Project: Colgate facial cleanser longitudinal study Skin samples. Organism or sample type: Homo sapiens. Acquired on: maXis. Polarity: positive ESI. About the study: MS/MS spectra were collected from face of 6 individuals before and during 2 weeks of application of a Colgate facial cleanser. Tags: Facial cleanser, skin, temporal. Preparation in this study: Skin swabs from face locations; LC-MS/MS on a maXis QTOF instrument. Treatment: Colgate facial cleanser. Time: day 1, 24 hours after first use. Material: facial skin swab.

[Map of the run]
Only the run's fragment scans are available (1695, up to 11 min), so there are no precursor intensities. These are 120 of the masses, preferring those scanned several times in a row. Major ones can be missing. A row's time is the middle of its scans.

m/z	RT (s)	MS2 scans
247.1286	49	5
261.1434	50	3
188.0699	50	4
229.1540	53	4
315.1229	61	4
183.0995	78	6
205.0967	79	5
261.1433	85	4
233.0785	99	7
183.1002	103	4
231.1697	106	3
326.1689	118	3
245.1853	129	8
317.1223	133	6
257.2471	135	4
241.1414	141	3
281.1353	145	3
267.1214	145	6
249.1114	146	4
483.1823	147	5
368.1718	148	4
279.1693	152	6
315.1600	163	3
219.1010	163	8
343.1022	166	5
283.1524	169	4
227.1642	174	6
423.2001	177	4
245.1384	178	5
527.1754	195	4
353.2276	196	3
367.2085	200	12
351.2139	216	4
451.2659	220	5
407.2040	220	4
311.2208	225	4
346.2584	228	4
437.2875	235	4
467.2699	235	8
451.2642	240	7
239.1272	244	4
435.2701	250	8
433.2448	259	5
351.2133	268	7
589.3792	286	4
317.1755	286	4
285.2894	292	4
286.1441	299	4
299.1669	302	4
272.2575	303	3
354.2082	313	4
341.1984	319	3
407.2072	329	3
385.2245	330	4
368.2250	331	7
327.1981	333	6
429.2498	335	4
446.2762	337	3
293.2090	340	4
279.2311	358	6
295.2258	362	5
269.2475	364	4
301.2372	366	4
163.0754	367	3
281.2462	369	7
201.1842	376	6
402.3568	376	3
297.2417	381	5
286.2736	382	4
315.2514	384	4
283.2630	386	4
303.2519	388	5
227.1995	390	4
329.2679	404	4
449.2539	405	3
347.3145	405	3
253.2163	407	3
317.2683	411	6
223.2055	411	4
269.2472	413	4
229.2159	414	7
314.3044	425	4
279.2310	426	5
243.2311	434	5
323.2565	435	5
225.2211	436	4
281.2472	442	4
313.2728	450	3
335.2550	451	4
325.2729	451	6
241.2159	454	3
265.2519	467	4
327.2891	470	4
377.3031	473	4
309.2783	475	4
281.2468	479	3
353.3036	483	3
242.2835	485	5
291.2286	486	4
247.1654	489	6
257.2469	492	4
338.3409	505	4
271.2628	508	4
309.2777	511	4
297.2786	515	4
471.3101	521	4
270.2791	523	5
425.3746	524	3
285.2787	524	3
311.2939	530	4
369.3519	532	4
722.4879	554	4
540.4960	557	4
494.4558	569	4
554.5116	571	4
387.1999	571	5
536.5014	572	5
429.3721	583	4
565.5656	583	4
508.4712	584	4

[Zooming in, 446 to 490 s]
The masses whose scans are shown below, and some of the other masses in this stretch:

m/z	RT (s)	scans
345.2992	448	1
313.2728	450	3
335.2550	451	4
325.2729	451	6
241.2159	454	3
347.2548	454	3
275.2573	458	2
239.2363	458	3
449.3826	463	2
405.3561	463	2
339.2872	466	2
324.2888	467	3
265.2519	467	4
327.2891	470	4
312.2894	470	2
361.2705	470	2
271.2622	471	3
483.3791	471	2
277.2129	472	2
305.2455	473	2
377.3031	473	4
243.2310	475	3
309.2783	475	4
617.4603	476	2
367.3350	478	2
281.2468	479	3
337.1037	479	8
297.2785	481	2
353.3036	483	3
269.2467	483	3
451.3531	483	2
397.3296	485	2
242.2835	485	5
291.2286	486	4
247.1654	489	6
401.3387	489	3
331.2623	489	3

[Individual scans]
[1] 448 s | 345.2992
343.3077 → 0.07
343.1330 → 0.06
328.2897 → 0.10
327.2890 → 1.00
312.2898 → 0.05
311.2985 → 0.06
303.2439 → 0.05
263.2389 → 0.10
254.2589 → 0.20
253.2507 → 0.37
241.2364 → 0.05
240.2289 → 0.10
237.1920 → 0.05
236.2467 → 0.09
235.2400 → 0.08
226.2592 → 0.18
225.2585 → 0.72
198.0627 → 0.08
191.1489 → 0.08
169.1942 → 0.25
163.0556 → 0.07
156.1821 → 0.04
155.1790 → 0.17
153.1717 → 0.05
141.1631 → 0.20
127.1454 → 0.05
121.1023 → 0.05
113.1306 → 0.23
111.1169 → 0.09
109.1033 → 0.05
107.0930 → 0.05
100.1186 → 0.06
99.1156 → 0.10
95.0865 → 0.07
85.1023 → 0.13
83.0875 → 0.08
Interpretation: Ion C20H41O4+, likely [M+H]+ of C20H40O4; structure open.
Annotated peaks: 85.1023 = C6H13+; 95.0865 = C7H11+; 99.1156 = C7H15+; 111.1169 = C8H15+; 121.1023 = C9H13+; 141.1631 = C10H21+; 155.1790 = C11H23+ (C9H18O4 lost); 169.1942 = C12H25+ (C8H16O4 lost); 225.2585 = C16H33+ (C4H8O4 lost); 235.2400 = C17H31+; 253.2507 = C17H33O+ (C3H8O3 lost); 327.2890 = C20H39O3+ (H2O lost)

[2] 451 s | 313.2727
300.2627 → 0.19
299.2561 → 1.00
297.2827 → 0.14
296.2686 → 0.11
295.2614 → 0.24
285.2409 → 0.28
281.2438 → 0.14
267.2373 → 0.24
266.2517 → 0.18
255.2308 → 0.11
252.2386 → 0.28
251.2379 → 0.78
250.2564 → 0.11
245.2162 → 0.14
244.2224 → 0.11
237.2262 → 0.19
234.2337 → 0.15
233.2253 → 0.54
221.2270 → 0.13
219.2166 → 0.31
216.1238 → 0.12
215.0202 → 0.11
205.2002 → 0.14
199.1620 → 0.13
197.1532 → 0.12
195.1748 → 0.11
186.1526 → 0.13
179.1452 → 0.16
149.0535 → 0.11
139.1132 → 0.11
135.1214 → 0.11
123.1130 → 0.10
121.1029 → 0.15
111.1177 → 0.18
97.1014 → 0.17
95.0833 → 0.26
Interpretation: The ion is C19H37O3+.
Annotated peaks: 97.1014 = C7H13+; 111.1177 = C8H15+; 195.1748 = C13H23O+ (C6H14O2 lost); 197.1532 = C12H21O2+ (C7H16O lost); 221.2270 = C16H29+ (C3H8O3 lost); 233.2253 = C17H29+; 251.2379 = C17H31O+ (C2H6O2 lost); 255.2308 = C16H31O2+ (C3H6O lost); 285.2409 = C17H33O3+ (C2H4 lost); 295.2614 = C19H35O2+ (H2O lost); 299.2561 = C18H35O3+ (CH2 lost)

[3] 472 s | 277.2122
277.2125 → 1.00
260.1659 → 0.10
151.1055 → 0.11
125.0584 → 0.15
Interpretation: The ion is C16H30NaO2+. Another ion of the same compound would help confirm this.

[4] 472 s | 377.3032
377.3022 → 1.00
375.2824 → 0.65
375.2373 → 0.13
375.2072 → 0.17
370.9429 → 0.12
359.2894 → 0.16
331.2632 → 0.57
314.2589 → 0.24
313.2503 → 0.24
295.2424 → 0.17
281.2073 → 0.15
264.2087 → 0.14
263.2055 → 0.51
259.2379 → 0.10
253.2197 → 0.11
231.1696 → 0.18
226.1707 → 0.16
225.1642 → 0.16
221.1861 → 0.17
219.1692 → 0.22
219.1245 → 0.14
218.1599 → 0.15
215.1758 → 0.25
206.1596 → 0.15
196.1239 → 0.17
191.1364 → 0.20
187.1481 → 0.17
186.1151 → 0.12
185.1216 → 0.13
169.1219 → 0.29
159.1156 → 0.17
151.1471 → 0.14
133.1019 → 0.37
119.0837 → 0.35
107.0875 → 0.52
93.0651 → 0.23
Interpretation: Tentative composition C24H41O3+. Some main peaks are unassigned, so the spectrum may be mixed.

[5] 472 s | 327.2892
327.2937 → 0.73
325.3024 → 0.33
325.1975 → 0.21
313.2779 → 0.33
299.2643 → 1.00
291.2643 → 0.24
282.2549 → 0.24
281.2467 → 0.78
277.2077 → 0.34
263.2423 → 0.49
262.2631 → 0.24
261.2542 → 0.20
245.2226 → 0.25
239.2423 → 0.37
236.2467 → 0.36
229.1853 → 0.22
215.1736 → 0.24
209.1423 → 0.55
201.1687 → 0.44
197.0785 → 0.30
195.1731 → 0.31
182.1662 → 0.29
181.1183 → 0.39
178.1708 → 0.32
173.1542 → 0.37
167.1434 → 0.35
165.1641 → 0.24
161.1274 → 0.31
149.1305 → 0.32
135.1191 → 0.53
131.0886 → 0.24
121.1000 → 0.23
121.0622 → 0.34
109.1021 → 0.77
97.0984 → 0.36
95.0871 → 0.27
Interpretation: Mass differences fit C2H6O to 281.2467. Fragments with one fitting formula: 173.1542 C10H21O2+, 165.1641 C12H21+, 109.1021 C8H13+. No formula scored well. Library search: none.

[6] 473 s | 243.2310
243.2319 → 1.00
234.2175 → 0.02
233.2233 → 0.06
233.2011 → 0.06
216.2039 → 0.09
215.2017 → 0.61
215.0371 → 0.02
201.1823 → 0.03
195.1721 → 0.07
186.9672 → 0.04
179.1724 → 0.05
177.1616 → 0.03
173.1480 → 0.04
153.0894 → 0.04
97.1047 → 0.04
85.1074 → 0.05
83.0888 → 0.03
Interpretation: Ion C15H31O2+, likely [M+H]+ of C15H30O2; structure open. Likely class: Fatty Acyls. This scan alone may not settle the call.
Annotated peaks: 215.2017 = C13H27O2+ (C2H4 lost); 243.2319 = C15H31O2+ (precursor)
Ranked candidates for C15H30O2 [M+H]+: Methyl tetradecanoate, CCCCCCCCCCCCCC(=O)OC (32%); Ethyl tridecanoate, CCCCCCCCCCCCC(=O)OCC (8%); Isoamyl decanoate, CCCCCCCCCC(=O)OCCC(C)C (8%); Pentyl decanoate, CCCCCCCCCC(=O)OCCCCC (5%); nonyl hexanoate, CCCCCCCCCOC(=O)CCCCC (4%); other (43%)

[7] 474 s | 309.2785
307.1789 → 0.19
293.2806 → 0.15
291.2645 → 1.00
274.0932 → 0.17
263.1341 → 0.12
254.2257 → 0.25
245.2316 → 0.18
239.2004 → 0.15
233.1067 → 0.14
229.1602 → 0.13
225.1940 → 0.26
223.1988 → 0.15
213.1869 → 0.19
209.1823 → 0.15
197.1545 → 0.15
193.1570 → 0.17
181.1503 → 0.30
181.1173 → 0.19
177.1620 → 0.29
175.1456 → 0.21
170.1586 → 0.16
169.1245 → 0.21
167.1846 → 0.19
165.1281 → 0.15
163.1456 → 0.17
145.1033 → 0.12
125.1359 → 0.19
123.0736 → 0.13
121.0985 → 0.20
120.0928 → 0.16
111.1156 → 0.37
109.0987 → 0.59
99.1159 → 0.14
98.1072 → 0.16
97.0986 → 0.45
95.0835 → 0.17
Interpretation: The ion is C20H37O2+. Some main peaks are unassigned, so the spectrum may be mixed.

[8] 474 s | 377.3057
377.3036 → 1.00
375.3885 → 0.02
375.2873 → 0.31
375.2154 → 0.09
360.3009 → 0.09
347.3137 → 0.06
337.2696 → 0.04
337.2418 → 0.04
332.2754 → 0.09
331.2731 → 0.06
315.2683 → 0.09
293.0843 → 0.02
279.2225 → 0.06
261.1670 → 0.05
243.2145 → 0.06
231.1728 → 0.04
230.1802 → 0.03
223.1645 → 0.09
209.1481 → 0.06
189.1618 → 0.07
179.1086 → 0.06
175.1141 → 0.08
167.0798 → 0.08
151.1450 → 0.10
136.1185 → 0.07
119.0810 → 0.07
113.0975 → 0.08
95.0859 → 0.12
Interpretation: Tentative composition C24H41O3+. This scan alone may not settle the call.

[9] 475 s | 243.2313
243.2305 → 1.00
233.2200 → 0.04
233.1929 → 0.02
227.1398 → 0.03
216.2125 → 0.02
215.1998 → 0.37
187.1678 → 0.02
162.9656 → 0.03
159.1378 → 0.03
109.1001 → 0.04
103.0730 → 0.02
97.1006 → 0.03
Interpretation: Ion C15H31O2+, likely [M+H]+ of C15H30O2; structure open. Likely class: Fatty Acyls. This scan alone may not settle the call.
Annotated peaks: 97.1006 = C7H13+ (C8H18O2 lost); 109.1001 = C8H13+; 159.1378 = C9H19O2+ (C6H12 lost); 187.1678 = C11H23O2+ (C4H8 lost); 215.1998 = C13H27O2+ (C2H4 lost); 243.2305 = C15H31O2+ (precursor)
Ranked candidates for C15H30O2 [M+H]+: Methyl tetradecanoate, CCCCCCCCCCCCCC(=O)OC (31%); Ethyl tridecanoate, CCCCCCCCCCCCC(=O)OCC (14%); Pentadecanoic acid, CCCCCCCCCCCCCCC(=O)O (4%); other (51%)

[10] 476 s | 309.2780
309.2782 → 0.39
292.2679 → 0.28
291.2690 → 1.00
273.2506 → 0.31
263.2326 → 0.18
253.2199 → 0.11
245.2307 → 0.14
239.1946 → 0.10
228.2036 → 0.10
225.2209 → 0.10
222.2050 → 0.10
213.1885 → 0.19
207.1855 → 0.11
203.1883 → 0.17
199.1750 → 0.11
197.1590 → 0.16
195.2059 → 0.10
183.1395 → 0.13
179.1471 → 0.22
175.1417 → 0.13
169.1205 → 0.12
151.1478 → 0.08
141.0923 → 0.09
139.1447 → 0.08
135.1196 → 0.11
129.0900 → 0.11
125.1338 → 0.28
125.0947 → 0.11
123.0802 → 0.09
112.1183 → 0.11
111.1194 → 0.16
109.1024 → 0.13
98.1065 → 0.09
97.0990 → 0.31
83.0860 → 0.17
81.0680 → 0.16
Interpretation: The ion is C20H37O2+. Some main peaks are unassigned, so the spectrum may be mixed.

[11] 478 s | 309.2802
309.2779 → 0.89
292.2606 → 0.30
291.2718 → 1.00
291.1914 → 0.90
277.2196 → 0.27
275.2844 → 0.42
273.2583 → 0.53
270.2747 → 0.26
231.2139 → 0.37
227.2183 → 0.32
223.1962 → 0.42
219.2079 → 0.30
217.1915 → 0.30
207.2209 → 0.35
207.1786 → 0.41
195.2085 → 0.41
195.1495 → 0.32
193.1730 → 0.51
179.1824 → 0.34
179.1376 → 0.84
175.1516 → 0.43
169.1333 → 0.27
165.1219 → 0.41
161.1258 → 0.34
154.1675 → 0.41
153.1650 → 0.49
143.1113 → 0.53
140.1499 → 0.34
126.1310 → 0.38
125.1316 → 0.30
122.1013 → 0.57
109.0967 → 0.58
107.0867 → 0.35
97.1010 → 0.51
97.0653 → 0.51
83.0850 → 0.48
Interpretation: The ion is C20H37O2+. This scan alone may not settle the call. Some main peaks are unassigned, so the spectrum may be mixed.

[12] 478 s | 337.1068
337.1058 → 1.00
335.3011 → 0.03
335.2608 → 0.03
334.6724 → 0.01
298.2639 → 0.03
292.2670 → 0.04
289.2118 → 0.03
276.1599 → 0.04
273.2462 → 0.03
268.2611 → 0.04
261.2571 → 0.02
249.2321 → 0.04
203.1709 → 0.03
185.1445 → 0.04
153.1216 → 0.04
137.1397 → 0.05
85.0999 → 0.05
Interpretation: Tentative composition C18H18NaO5+. This scan alone may not settle the call.

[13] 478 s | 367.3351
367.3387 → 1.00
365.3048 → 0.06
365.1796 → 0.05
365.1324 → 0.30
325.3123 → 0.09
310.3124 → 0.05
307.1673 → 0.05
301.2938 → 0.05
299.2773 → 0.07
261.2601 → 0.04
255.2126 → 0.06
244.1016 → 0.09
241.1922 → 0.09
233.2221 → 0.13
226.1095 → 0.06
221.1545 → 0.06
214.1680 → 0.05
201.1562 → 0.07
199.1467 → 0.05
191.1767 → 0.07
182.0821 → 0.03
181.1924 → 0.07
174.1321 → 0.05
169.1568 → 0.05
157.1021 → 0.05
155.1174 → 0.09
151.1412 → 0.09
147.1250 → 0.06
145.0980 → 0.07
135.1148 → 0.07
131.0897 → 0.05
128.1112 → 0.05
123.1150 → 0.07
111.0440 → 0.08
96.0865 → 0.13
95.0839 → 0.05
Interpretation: The ion is C27H43+. This scan alone may not settle the call.

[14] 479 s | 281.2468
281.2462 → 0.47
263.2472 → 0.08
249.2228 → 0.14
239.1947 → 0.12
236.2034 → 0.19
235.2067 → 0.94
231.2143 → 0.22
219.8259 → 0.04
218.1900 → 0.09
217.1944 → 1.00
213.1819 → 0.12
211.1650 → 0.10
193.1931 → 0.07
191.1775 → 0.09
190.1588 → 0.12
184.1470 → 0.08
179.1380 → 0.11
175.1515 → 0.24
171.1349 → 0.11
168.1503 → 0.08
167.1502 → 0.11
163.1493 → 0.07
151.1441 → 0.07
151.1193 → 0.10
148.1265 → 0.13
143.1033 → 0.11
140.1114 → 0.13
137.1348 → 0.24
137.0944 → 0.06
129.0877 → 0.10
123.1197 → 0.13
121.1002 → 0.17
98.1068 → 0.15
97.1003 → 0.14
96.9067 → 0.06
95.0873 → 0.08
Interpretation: Likely the lipid FA 16:2 ethyl ester (C18H32O2, [M+H]+).

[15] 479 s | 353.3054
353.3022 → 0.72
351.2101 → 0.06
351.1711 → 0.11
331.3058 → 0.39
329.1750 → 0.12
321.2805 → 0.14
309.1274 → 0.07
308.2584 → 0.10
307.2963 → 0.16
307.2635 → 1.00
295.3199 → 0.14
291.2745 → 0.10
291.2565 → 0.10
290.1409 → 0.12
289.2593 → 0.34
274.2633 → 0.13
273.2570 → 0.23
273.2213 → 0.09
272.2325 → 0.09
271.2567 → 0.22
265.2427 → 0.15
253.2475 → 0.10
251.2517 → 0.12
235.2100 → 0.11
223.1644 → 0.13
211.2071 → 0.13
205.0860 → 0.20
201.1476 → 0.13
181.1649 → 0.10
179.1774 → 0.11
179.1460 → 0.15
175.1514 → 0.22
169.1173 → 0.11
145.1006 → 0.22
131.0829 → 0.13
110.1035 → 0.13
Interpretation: Tentative composition C22H41O3+. Some main peaks are unassigned, so the spectrum may be mixed.

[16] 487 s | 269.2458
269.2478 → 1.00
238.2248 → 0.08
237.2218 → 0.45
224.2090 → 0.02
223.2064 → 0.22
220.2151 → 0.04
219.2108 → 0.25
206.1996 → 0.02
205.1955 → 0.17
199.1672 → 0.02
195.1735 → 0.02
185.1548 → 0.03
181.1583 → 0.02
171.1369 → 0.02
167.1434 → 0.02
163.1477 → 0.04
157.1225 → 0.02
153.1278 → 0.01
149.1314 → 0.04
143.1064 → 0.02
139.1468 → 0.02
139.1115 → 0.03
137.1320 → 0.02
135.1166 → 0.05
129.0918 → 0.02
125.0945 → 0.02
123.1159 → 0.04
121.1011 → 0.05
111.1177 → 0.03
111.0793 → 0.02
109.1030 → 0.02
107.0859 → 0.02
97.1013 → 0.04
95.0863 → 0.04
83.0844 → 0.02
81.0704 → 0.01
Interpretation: Tentatively the lipid FA 16:1 methyl ester (C17H32O2, [M+H]+).
Annotated peaks: 83.0844 = C6H11+ (C11H22O2 lost); 95.0863 = C7H11+ (C10H22O2 lost); 97.1013 = C7H13+ (C10H20O2 lost); 107.0859 = C8H11+; 111.0793 = C7H11O+ (C10H22O lost); 111.1177 = C8H15+ (C9H18O2 lost); 121.1011 = C9H13+; 123.1159 = C9H15+ (C8H18O2 lost); 135.1166 = C10H15+; 137.1320 = C10H17+ (C7H16O2 lost); 139.1115 = C9H15O+ (C8H18O lost); 143.1064 = C8H15O2+ (C9H18 lost); 157.1225 = C9H17O2+ (C8H16 lost); 167.1434 = C11H19O+ (C6H14O lost); 181.1583 = C12H21O+ (C5H12O lost); 185.1548 = C11H21O2+ (C6H12 lost); 195.1735 = C13H23O+ (C4H10O lost); 205.1955 = C15H25+; 219.2108 = C16H27+; 223.2064 = C15H27O+ (C2H6O lost); 237.2218 = C16H29O+ (CH4O lost); 269.2478 = C17H33O2+ (precursor)

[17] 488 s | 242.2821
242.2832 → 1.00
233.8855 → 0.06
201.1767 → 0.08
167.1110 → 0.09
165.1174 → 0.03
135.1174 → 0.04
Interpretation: Tentative composition C16H36N+. This scan alone may not settle the call.

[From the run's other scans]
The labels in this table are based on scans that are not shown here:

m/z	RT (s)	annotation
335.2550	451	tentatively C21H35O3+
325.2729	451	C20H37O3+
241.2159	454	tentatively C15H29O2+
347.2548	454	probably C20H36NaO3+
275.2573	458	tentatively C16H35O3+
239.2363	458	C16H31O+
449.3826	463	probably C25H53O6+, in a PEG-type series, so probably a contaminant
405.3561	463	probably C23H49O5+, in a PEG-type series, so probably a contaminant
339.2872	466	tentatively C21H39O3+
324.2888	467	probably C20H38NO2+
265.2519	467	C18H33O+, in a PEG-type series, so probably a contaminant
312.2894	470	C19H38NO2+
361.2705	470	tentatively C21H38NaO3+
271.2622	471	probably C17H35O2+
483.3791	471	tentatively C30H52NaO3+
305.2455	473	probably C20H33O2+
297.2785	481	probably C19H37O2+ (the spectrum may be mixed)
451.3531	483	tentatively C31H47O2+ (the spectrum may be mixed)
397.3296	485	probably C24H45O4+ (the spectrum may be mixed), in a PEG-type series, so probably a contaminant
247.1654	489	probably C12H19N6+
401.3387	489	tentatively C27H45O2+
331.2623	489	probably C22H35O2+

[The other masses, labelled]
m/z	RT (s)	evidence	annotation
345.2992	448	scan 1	probably C20H40O4 [M+H]+
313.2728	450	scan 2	C19H37O3+
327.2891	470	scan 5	unknown
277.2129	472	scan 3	probably C16H30NaO2+
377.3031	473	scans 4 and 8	tentatively C24H41O3+ (the spectrum may be mixed)
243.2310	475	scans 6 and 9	probably C15H30O2 [M+H]+
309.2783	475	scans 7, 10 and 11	probably C20H37O2+ (the spectrum may be mixed), in a PEG-type series, so probably a contaminant
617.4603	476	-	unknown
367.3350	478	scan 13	probably C27H43+
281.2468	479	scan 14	likely FA 16:2 ethyl ester, C18H32O2 [M+H]+
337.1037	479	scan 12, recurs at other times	tentatively C18H18NaO5+ (perhaps background, or a peak's tail)
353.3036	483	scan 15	tentatively C22H41O3+ (the spectrum may be mixed), in a PEG-type series, so probably a contaminant
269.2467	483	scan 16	tentatively FA 16:1 methyl ester, C17H32O2 [M+H]+
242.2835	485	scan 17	tentatively C16H36N+
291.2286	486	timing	probably [M+Na]+ of the molecule that gives 269.2467 (tentatively FA 16:1 methyl ester)

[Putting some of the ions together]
- At 483 s, 2 masses probably come from one molecule, tentatively FA 16:1 methyl ester (C17H32O2): 269.2467 [M+H]+ and 291.2286 [M+Na]+.